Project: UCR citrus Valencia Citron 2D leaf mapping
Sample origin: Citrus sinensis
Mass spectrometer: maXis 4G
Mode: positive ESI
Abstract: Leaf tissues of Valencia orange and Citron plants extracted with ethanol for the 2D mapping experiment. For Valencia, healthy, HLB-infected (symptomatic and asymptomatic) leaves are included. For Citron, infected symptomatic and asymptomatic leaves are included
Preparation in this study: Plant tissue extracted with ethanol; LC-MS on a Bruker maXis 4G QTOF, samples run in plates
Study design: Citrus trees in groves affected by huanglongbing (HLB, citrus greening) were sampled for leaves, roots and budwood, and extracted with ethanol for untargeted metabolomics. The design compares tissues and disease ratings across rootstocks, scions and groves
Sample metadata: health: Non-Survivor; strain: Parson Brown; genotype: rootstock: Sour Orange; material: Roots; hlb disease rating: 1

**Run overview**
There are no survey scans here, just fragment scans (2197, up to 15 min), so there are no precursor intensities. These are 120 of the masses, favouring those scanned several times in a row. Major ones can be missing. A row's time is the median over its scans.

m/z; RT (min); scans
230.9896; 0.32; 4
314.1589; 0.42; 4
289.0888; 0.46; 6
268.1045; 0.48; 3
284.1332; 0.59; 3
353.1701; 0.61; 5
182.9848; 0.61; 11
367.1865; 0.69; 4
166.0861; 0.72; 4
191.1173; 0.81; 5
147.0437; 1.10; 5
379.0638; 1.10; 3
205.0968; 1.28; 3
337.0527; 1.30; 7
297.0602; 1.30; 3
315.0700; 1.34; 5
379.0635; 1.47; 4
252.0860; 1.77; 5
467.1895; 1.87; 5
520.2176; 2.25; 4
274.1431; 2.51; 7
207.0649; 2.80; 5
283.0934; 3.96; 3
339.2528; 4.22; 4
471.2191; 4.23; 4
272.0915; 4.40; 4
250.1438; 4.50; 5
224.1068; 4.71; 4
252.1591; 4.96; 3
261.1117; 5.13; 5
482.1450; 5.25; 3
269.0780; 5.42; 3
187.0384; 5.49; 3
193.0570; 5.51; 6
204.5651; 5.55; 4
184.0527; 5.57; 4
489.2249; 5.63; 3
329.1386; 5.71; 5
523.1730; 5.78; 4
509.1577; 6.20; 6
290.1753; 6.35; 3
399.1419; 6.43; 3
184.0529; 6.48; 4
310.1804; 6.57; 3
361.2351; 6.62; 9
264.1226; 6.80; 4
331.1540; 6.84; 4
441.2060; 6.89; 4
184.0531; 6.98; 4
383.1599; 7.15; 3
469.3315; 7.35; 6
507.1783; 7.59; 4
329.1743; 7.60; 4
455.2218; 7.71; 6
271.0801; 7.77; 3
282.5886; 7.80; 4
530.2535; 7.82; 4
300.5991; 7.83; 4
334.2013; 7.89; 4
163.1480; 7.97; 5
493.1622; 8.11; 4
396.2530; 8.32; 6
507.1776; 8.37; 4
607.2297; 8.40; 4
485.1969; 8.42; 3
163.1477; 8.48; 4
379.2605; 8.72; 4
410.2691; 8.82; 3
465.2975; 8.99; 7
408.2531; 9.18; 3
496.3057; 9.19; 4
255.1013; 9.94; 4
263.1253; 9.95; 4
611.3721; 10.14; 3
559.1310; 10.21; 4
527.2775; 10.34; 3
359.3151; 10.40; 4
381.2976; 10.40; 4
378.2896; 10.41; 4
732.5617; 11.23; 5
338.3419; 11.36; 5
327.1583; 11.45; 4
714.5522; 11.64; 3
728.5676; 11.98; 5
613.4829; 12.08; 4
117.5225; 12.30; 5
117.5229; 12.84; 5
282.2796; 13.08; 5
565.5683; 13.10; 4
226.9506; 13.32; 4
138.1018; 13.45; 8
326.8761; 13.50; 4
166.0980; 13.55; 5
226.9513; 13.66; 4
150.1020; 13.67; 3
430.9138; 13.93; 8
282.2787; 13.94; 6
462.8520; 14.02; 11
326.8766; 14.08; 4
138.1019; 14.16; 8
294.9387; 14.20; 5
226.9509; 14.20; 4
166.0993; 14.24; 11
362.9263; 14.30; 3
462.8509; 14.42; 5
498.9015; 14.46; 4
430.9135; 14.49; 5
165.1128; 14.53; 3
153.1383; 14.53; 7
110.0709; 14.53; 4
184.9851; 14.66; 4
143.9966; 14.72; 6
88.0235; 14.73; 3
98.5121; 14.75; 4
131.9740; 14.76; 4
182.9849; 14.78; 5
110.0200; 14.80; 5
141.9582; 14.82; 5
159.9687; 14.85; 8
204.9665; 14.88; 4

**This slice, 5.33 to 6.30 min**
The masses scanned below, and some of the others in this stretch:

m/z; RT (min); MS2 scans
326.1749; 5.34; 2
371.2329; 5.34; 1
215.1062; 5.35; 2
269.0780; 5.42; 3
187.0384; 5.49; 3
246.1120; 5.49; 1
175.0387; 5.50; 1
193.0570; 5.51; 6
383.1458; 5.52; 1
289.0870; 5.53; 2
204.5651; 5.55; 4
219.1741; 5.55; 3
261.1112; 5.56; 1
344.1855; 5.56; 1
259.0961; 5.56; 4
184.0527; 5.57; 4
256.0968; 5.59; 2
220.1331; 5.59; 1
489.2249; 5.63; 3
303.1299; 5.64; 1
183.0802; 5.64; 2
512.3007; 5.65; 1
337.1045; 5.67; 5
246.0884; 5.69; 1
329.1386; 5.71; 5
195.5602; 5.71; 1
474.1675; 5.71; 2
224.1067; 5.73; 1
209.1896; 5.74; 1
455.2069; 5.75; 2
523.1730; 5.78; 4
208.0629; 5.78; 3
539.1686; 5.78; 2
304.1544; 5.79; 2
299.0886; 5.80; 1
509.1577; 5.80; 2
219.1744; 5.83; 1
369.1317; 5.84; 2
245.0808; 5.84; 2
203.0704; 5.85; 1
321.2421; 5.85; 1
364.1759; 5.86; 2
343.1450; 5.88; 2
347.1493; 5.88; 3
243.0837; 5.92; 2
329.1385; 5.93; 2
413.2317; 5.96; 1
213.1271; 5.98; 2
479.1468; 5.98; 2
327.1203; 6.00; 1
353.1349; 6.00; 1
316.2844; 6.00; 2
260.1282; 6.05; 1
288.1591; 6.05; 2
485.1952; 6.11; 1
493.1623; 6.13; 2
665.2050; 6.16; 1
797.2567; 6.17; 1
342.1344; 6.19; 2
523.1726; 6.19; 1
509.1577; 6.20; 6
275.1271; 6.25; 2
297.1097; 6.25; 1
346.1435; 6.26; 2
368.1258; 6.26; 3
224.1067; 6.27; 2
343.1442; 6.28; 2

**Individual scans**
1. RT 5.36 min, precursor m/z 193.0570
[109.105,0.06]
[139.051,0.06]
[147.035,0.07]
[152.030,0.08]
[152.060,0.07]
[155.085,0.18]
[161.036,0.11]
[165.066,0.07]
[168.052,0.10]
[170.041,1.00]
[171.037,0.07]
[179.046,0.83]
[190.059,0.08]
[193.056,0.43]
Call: Probably not a sample metabolite as such: calcium adduct ion, CaC6H17O2S+.

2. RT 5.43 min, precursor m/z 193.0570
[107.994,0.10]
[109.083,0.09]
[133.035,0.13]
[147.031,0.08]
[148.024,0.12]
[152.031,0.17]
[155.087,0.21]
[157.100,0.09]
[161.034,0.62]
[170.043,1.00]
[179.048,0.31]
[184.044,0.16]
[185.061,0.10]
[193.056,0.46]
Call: Probably not a sample metabolite as such: calcium adduct ion, CaC6H17O2S+.

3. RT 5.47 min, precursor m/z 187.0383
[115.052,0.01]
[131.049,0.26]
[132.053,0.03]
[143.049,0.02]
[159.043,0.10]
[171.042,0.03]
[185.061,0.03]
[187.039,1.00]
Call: Likely formula C11H6O3 ([M+H]+, ion C11H7O3+). Likely class: Coumarins and derivatives.
Assigned peaks:
131.049: C9H7O+ (C2O2 lost)
143.049: C10H7O+ (CO2 lost)
159.043: C10H7O2+ (CO lost)
187.039: C11H7O3+ precursor

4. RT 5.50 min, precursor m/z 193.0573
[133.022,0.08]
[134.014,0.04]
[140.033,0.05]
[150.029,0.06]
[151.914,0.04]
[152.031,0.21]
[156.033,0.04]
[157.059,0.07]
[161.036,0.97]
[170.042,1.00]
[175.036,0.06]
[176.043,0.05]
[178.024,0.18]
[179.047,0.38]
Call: Probably not a sample metabolite as such: calcium adduct ion, CaC6H17O2S+.

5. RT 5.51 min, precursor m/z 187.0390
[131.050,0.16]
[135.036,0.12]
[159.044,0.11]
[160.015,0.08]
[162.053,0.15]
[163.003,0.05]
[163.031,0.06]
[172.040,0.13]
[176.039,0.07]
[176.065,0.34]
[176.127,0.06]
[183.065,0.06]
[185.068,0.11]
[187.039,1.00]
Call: Ion formula probably C11H7O3+. A better scan would help confirm this.

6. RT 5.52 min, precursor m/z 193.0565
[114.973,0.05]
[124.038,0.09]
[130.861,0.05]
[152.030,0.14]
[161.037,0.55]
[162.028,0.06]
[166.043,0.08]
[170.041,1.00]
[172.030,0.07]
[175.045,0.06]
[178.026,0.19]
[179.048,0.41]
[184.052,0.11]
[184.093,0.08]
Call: Probably not a sample metabolite as such: calcium adduct ion, CaC6H17O2S+.

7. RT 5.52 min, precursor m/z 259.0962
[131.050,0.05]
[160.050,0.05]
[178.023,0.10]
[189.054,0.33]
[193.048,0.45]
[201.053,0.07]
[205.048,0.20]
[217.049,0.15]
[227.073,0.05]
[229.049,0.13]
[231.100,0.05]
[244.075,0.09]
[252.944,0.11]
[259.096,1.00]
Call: Composition C15H15O4+; not identified further.
Assigned peaks:
131.050: C9H7O+
189.054: C11H9O3+ (C4H6O lost)
193.048: C10H9O4+ (C5H6 lost)
201.053: C12H9O3+ (C3H6O lost)
205.048: C11H9O4+ (C4H6 lost)
217.049: C12H9O4+ (C3H6 lost)
229.049: C13H9O4+ (C2H6 lost)
231.100: C14H15O3+ (CO lost)
259.096: C15H15O4+ precursor

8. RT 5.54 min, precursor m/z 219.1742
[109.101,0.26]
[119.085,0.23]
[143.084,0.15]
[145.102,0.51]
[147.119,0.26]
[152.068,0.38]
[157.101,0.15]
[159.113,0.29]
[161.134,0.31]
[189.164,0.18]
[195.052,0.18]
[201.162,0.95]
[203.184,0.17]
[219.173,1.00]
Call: Composition C15H23O+; not identified further.
Assigned peaks:
109.101: C8H13+
119.085: C9H11+
145.102: C11H13+ (C4H10O lost)
157.101: C12H13+
161.134: C12H17+ (C3H6O lost)
189.164: C14H21+ (CH2O lost)
201.162: C15H21+ (H2O lost)
219.173: C15H23O+ precursor

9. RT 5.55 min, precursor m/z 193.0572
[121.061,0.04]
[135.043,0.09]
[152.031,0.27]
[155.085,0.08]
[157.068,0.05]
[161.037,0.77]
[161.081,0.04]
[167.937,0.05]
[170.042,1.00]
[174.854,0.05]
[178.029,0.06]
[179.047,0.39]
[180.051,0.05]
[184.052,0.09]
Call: Probably not a sample metabolite as such: calcium adduct ion, CaC6H17O2S+.

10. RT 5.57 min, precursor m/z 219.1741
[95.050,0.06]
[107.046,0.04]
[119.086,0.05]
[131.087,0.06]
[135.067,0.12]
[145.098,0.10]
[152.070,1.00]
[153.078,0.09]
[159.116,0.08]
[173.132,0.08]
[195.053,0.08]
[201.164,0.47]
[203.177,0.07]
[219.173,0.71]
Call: Composition C15H23O+; not identified further.

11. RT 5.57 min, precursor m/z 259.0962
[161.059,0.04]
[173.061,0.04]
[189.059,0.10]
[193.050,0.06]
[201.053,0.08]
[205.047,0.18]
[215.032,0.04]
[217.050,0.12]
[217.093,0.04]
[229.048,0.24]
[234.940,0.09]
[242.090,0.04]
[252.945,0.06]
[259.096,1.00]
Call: Composition C15H15O4+; not identified further.

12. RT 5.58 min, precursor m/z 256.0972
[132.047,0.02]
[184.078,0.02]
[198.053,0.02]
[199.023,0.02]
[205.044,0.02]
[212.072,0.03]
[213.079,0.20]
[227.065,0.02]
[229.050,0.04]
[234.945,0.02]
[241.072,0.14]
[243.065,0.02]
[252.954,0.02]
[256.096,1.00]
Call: Likely formula C15H13NO3 ([M+H]+, ion C15H14NO3+).
Assigned peaks:
198.053: C12H8NO2+ (C3H6O lost)
212.072: C13H10NO2+ (C2H4O lost)
256.096: C15H14NO3+ precursor
Structure candidates for C15H13NO3 [M+H]+, most likely first:
1-hydroxy-3-methoxy-10-methylacridin-9-one, COc1cc(O)c2c(=O)c3ccccc3n(C)c2c1, p=0.04
2,7-dimethoxy-10H-acridin-9-one, COc1ccc2[nH]c3ccc(OC)cc3c(=O)c2c1, p=0.04
4-hydroxy-7-methoxy-2-methyl-10H-acridin-9-one, COc1ccc2[nH]c3c(O)cc(C)cc3c(=O)c2c1, p=0.04
something else, p=0.88

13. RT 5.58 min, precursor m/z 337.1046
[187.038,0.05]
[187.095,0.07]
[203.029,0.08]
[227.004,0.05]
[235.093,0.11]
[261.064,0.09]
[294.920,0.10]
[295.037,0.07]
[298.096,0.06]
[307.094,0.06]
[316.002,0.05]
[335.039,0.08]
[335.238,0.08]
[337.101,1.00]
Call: Composition C18H18NaO5+; not identified further. Another ion of the same compound would help confirm this.

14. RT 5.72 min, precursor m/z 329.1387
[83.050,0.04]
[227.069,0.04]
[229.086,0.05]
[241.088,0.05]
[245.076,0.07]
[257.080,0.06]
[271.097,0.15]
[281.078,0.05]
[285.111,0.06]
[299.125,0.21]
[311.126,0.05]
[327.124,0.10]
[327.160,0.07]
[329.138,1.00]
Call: Composition C19H21O5+; not identified further.
Assigned peaks:
83.050: C5H7O+
227.069: C14H11O3+
229.086: C14H13O3+
257.080: C15H13O4+ (C4H8O lost)
271.097: C16H15O4+ (C3H6O lost)
281.078: C17H13O4+
285.111: C17H17O4+ (C2H4O lost)
299.125: C18H19O4+ (CH2O lost)
311.126: C19H19O4+ (H2O lost)
329.138: C19H21O5+ precursor
Structure candidates for C19H20O5 [M+H]+, most likely first:
CC1(C)OC2=C(CC3C=C(c4cc(O)cc(O)c4)OC3=C2)CC1O, p=0.20
CC1(C)C2CC(O)C3(C)Oc4cc5oc(=O)ccc5c(O)c4C1C23, p=0.04
CC12CC(O)C3C1C(c1c(cc4oc(=O)ccc4c1O)O2)C3(C)C, p=0.04
something else, p=0.72

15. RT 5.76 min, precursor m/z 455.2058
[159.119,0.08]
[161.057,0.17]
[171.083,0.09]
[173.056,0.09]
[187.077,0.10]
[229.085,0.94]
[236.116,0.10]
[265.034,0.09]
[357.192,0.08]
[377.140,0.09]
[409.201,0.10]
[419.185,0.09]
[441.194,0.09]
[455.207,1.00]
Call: Ion formula probably C26H31O7+.
Assigned peaks:
229.085: C14H13O3+
265.034: C12H9O7+
377.140: C23H21O5+
409.201: C25H29O5+ (CH2O2 lost)
419.185: C26H27O5+ (2 H2O lost)
441.194: C25H29O7+ (CH2 lost)
455.207: C26H31O7+ precursor

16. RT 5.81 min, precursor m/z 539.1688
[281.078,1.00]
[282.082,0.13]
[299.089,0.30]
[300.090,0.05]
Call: Composition C30H28NaO8+; not identified further.

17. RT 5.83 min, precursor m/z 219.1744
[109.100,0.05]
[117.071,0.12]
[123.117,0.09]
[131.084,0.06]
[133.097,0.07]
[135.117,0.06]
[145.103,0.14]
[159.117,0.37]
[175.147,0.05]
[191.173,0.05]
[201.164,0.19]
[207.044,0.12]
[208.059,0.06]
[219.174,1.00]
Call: Composition C15H23O+; not identified further.
Assigned peaks:
109.100: C8H13+
117.071: C9H9+
123.117: C9H15+ (C6H8O lost)
131.084: C10H11+ (C5H12O lost)
135.117: C10H15+ (C5H8O lost)
159.117: C12H15+ (C3H8O lost)
175.147: C13H19+ (C2H4O lost)
201.164: C15H21+ (H2O lost)
219.174: C15H23O+ precursor

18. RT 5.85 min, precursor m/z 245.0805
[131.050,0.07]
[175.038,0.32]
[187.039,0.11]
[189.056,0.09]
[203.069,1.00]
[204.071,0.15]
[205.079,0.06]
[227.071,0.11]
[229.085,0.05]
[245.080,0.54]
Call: Composition C14H13O4+; not identified further. Likely class: Coumarins and derivatives. May be an in-source fragment.
Assigned peaks:
131.050: C9H7O+
175.038: C10H7O3+ (C4H6O lost)
187.039: C11H7O3+ (C3H6O lost)
189.056: C11H9O3+ (C3H4O lost)
203.069: C12H11O3+ (C2H2O lost)
227.071: C14H11O3+ (H2O lost)
245.080: C14H13O4+ precursor

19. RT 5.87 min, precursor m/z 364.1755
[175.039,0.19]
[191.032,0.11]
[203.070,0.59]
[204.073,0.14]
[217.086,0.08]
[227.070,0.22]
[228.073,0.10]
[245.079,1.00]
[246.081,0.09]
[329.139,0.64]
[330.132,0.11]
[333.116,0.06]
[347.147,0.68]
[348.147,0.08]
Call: Likely formula C19H22O6 ([M+NH4]+, ion C19H26NO6+). Likely class: Coumarins and derivatives.
Assigned peaks:
175.039: C10H7O3+
203.070: C12H11O3+
217.086: C13H13O3+
245.079: C14H13O4+
329.139: C19H21O5+ (H2O + NH3 lost)
330.132: C18H20NO5+
347.147: C19H23O6+ (NH3 lost)
348.147: C18H22NO6+ (CH4 lost)
Structure candidates for C19H22O6 [M+NH4]+, most likely first:
CC(C)CC(=O)OC1C(O)c2c(ccc3ccc(=O)oc23)OC1(C)C, p=0.34
CC(C)CC(=O)OC1c2c(ccc3ccc(=O)oc23)OC(C)(C)C1O, p=0.08
CCC(C)C(=O)OC1C(O)c2c(ccc3ccc(=O)oc23)OC1(C)C, p=0.06
CCC(C)C(=O)OC1c2c(ccc3ccc(=O)oc23)OC(C)(C)C1O, p=0.03
something else, p=0.49

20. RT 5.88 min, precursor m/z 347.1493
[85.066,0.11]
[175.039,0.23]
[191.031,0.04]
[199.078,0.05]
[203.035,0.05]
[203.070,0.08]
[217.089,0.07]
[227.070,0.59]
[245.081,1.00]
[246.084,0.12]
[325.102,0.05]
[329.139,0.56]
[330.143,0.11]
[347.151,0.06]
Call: Comes out with scan 19, and the two masses fit one molecule, C19H22O6, as [M+NH4]+ there and [M+H]+ here. That would make the ion C19H23O6+.
Assigned peaks:
85.066: C5H9O+
175.039: C10H7O3+
203.070: C12H11O3+
227.070: C14H11O3+
245.081: C14H13O4+
329.139: C19H21O5+ (H2O lost)
347.151: C19H23O6+ precursor
Structure candidates for C19H22O6 [M+H]+, most likely first:
CC(C)CC(=O)OC1C(O)c2c(ccc3ccc(=O)oc23)OC1(C)C, p=0.47
CCC(C)C(=O)OC1C(O)c2c(ccc3ccc(=O)oc23)OC1(C)C, p=0.08
CC(C)CC(=O)OC1c2c(ccc3ccc(=O)oc23)OC(C)(C)C1O, p=0.03
something else, p=0.42

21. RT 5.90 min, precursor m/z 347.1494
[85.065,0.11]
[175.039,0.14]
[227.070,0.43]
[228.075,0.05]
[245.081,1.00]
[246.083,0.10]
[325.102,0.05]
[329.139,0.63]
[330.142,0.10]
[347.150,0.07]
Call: Appears at about the same time as scan 19, and together they fit one molecule, C19H22O6, as [M+NH4]+ there and [M+H]+ here. That would make the ion C19H23O6+.
Assigned peaks:
85.065: C5H9O+
175.039: C10H7O3+
227.070: C14H11O3+
245.081: C14H13O4+
329.139: C19H21O5+ (H2O lost)
347.150: C19H23O6+ precursor
Structure candidates for C19H22O6 [M+H]+, most likely first:
CC(C)CC(=O)OC1C(O)c2c(ccc3ccc(=O)oc23)OC1(C)C, p=0.47
CCC(C)C(=O)OC1C(O)c2c(ccc3ccc(=O)oc23)OC1(C)C, p=0.08
CC(C)CC(=O)OC1c2c(ccc3ccc(=O)oc23)OC(C)(C)C1O, p=0.03
something else, p=0.42

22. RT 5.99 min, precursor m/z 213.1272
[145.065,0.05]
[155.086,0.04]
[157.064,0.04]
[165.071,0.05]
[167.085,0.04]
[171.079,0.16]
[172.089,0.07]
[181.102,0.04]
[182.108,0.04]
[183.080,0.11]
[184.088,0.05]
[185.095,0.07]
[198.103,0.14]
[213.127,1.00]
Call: Composition C15H17O+; not identified further.
Assigned peaks:
145.065: C10H9O+ (C5H8 lost)
155.086: C12H11+ (C3H6O lost)
157.064: C11H9O+ (C4H8 lost)
167.085: C13H11+ (C2H6O lost)
171.079: C12H11O+ (C3H6 lost)
181.102: C14H13+ (CH4O lost)
183.080: C13H11O+ (C2H6 lost)
185.095: C13H13O+ (C2H4 lost)
213.127: C15H17O+ precursor

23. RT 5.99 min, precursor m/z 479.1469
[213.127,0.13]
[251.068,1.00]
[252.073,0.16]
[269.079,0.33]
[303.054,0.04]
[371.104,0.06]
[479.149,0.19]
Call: Composition C28H24NaO6+; not identified further. Likely class: Coumarins and derivatives.
Assigned peaks:
213.127: C15H17O+
479.149: C28H24NaO6+ precursor

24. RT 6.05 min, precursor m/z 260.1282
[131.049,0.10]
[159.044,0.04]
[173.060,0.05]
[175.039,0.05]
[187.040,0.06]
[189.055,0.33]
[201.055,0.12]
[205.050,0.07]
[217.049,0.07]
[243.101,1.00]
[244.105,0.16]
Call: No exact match. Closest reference: Auraptenol, C=C(C)C(O)Cc1c(OC)ccc2ccc(=O)oc12 ([M+NH4]+ 278.1387), shifted by -18.0106 (-H2O). Ion formula C15H18NO3+. Treat the relationship as a lead only.
Assigned peaks:
131.049: C9H7O+
159.044: C10H7O2+
173.060: C11H9O2+ (C4H9NO lost)
175.039: C10H7O3+ (C5H11N lost)
187.040: C11H7O3+ (C4H11N lost)
189.055: C11H9O3+ (C4H9N lost)
201.055: C12H9O3+ (C3H9N lost)
243.101: C15H15O3+ (NH3 lost)

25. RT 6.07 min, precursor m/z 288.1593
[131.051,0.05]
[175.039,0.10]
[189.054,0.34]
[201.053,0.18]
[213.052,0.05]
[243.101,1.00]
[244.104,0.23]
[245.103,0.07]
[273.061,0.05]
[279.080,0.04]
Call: Composition C17H22NO3+; not identified further. A better scan would help confirm this.
Assigned peaks:
175.039: C10H7O3+
189.054: C11H9O3+ (C6H13N lost)
201.053: C12H9O3+ (C5H13N lost)
243.101: C15H15O3+ (C2H7N lost)

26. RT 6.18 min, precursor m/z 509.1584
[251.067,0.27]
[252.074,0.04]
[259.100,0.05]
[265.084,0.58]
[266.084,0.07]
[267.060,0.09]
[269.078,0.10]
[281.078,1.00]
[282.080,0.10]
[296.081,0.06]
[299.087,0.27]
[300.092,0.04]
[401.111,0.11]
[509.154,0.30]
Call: Likely formula C29H26O7 ([M+Na]+, ion C29H26NaO7+).
Assigned peaks:
251.067: C14H12NaO3+
267.060: C14H12NaO4+
281.078: C15H14NaO4+
299.087: C15H16NaO5+
401.111: C26H18NaO3+
509.154: C29H26NaO7+ precursor

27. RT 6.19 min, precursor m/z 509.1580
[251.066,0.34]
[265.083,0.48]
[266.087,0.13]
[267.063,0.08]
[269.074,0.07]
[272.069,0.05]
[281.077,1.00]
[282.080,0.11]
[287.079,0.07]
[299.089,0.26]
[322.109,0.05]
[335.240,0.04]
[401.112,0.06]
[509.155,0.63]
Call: Likely formula C29H26O7 ([M+Na]+, ion C29H26NaO7+).
Assigned peaks:
251.066: C14H12NaO3+
281.077: C15H14NaO4+
401.112: C26H18NaO3+
509.155: C29H26NaO7+ precursor

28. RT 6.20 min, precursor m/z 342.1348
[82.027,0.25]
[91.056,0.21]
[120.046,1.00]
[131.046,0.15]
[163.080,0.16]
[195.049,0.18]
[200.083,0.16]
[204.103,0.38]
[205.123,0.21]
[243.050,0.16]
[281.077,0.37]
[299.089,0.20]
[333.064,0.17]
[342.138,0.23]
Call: Ion formula probably C19H20NO5+. A better scan would help confirm this. Much of the strong signal is not assigned to this ion.

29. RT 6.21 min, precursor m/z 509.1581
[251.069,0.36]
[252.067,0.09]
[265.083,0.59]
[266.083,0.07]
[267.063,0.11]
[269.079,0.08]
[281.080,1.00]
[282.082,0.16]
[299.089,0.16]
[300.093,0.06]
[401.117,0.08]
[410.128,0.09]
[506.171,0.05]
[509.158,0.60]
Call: Likely formula C29H26O7 ([M+Na]+, ion C29H26NaO7+).

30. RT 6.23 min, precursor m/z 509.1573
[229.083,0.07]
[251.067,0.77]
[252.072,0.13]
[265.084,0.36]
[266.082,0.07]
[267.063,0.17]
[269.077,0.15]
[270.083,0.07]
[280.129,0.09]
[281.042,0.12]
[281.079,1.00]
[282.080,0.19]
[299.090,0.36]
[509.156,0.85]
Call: Likely formula C29H26O7 ([M+Na]+, ion C29H26NaO7+).
Assigned peaks:
229.083: C12H14NaO3+
251.067: C14H12NaO3+
269.077: C14H14NaO4+
509.156: C29H26NaO7+ precursor

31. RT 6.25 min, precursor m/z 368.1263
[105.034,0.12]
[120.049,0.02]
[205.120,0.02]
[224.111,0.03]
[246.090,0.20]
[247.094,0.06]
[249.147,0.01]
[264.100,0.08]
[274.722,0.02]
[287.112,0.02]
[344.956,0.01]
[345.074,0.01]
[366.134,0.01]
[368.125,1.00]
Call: Likely formula C22H19NO3 ([M+Na]+, ion C22H19NNaO3+). Another ion of the same compound would help confirm this.
Assigned peaks:
105.034: C7H5O+
368.125: C22H19NNaO3+ precursor

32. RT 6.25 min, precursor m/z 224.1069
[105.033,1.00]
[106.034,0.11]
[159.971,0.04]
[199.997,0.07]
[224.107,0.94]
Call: Composition C15H14NO+; not identified further. A better scan would help confirm this.
Assigned peaks:
105.033: C7H5O+
224.107: C15H14NO+ precursor

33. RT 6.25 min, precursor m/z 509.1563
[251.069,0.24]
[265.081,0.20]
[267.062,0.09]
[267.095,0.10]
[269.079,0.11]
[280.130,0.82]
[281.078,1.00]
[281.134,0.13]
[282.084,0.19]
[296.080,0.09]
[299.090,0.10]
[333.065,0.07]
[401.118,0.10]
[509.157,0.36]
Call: Likely formula C29H26O7 ([M+Na]+, ion C29H26NaO7+). A better scan would help confirm this.
Assigned peaks:
265.081: C15H14NaO3+
267.062: C14H12NaO4+
281.078: C15H14NaO4+
401.118: C28H17O3+
509.157: C29H26NaO7+ precursor

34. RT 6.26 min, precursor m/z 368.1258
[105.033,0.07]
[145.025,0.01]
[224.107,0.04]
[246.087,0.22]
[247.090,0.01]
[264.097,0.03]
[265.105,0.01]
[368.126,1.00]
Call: Likely formula C22H19NO3 ([M+Na]+, ion C22H19NNaO3+). Another ion of the same compound would help confirm this.
Assigned peaks:
105.033: C7H5O+
145.025: C7H6NaO2+
224.107: C15H14NO+
246.087: C15H13NNaO+
264.097: C15H15NNaO2+
368.126: C22H19NNaO3+ precursor

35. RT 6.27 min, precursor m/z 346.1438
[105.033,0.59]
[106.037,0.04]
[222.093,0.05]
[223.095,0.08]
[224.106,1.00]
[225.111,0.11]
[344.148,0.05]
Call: Comes out with scan 31, and the two masses fit one molecule, C22H19NO3, as [M+Na]+ there and [M+H]+ here. The ion is then C22H20NO3+.
Assigned peaks:
105.033: C7H5O+
222.093: C15H12NO+
224.106: C15H14NO+
Structure candidates for C22H19NO3 [M+H]+, most likely first:
(2-benzamido-1-phenylethyl) benzoate, O=C(NCC(OC(=O)c1ccccc1)c1ccccc1)c1ccccc1, p=0.30
something else, p=0.70

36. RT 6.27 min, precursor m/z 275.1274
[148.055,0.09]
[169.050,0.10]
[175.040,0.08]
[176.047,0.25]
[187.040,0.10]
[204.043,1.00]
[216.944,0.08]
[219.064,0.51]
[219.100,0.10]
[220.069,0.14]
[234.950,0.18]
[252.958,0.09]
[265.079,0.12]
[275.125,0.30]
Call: Likely formula C16H18O4 ([M+H]+, ion C16H19O4+).
Assigned peaks:
169.050: C8H9O4+
175.040: C10H7O3+
187.040: C11H7O3+ (C5H12O lost)
219.064: C12H11O4+ (C4H8 lost)
219.100: C13H15O3+ (C3H4O lost)
275.125: C16H19O4+ precursor
Structure candidates for C16H18O4 [M+H]+, most likely first:
O-Methylcedrelopsin, COc1cc2ccc(=O)oc2c(CC=C(C)C)c1OC, p=0.14
Coumurrayin, COc1cc(OC)c2ccc(=O)oc2c1CC=C(C)C, p=0.12
6,7-dimethoxy-5-prenyl coumarin, COc1cc2oc(=O)ccc2c(CC=C(C)C)c1OC, p=0.04
5,6-dimethoxy-8-(3-methylbut-2-enyl)chromen-2-one, COc1cc(CC=C(C)C)c2oc(=O)ccc2c1OC, p=0.04
something else, p=0.66

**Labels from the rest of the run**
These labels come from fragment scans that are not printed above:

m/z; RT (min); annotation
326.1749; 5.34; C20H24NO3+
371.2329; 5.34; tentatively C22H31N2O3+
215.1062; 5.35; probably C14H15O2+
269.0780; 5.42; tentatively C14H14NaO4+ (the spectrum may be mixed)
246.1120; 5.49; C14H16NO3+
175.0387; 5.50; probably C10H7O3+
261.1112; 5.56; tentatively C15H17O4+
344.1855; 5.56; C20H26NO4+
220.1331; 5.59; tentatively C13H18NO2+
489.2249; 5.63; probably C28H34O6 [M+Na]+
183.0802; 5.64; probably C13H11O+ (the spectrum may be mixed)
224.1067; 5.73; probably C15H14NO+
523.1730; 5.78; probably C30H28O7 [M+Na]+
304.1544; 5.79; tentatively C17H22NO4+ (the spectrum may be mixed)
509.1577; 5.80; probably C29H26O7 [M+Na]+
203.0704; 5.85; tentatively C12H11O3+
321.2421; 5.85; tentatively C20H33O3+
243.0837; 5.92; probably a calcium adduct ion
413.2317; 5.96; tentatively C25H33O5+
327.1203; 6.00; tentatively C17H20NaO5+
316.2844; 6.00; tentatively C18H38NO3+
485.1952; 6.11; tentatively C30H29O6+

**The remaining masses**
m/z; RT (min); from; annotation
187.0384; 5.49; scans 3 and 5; probably C11H6O3 [M+H]+
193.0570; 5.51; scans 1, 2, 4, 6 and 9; probably a calcium adduct ion
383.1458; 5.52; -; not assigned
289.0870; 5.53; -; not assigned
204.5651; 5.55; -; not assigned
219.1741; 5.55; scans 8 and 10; C15H23O+
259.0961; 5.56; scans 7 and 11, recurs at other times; C15H15O4+ (perhaps background, or a peak's tail)
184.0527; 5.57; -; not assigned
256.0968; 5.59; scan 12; probably C15H13NO3 [M+H]+
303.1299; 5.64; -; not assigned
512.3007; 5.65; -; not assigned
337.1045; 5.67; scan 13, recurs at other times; probably C18H18NaO5+ (perhaps background, or a peak's tail)
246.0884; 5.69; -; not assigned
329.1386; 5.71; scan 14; C19H21O5+
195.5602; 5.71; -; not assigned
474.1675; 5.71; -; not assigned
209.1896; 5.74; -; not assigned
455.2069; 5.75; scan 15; tentatively C26H31O7+
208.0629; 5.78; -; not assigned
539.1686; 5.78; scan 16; C30H28NaO8+
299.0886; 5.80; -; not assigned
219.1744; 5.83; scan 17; C15H23O+
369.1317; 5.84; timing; probably [M+Na]+ of the molecule that gives 347.1493 (C19H22O6)
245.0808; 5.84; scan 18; C14H13O4+
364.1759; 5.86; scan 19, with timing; probably [M+NH4]+ of the molecule that gives 347.1493 (C19H22O6)
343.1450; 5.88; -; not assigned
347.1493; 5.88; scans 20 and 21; probably C19H22O6 [M+H]+
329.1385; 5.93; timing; probably [M+H-H2O]+ of the molecule that gives 347.1493 (C19H22O6)
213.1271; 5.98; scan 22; C15H17O+
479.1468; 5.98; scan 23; C28H24NaO6+
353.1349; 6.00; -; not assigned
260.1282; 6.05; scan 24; C15H18NO3+
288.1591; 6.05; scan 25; probably C17H22NO3+
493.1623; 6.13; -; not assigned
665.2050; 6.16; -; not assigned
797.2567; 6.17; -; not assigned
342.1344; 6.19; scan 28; tentatively C19H20NO5+ (the spectrum may be mixed)
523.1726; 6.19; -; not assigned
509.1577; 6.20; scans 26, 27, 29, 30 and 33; probably C29H26O7 [M+Na]+
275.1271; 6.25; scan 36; probably C16H18O4 [M+H]+
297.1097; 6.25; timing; probably [M+Na]+ of the molecule that gives 275.1271 (C16H18O4)
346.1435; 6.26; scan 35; probably C22H19NO3 [M+H]+
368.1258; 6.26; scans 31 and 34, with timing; probably [M+Na]+ of the molecule that gives 346.1435 (C22H19NO3)
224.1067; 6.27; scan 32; probably C15H14NO+
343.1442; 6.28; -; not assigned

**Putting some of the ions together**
- At 5.88 min, 4 masses probably come from one molecule, C19H22O6: 347.1493 [M+H]+, 369.1317 [M+Na]+, 364.1759 [M+NH4]+ and 329.1385 [M+H-H2O]+.
- At 6.25 min, 2 masses probably come from one molecule, C16H18O4: 275.1271 [M+H]+ and 297.1097 [M+Na]+.
- At 6.26 min, 2 masses probably come from one molecule, C22H19NO3: 346.1435 [M+H]+ and 368.1258 [M+Na]+.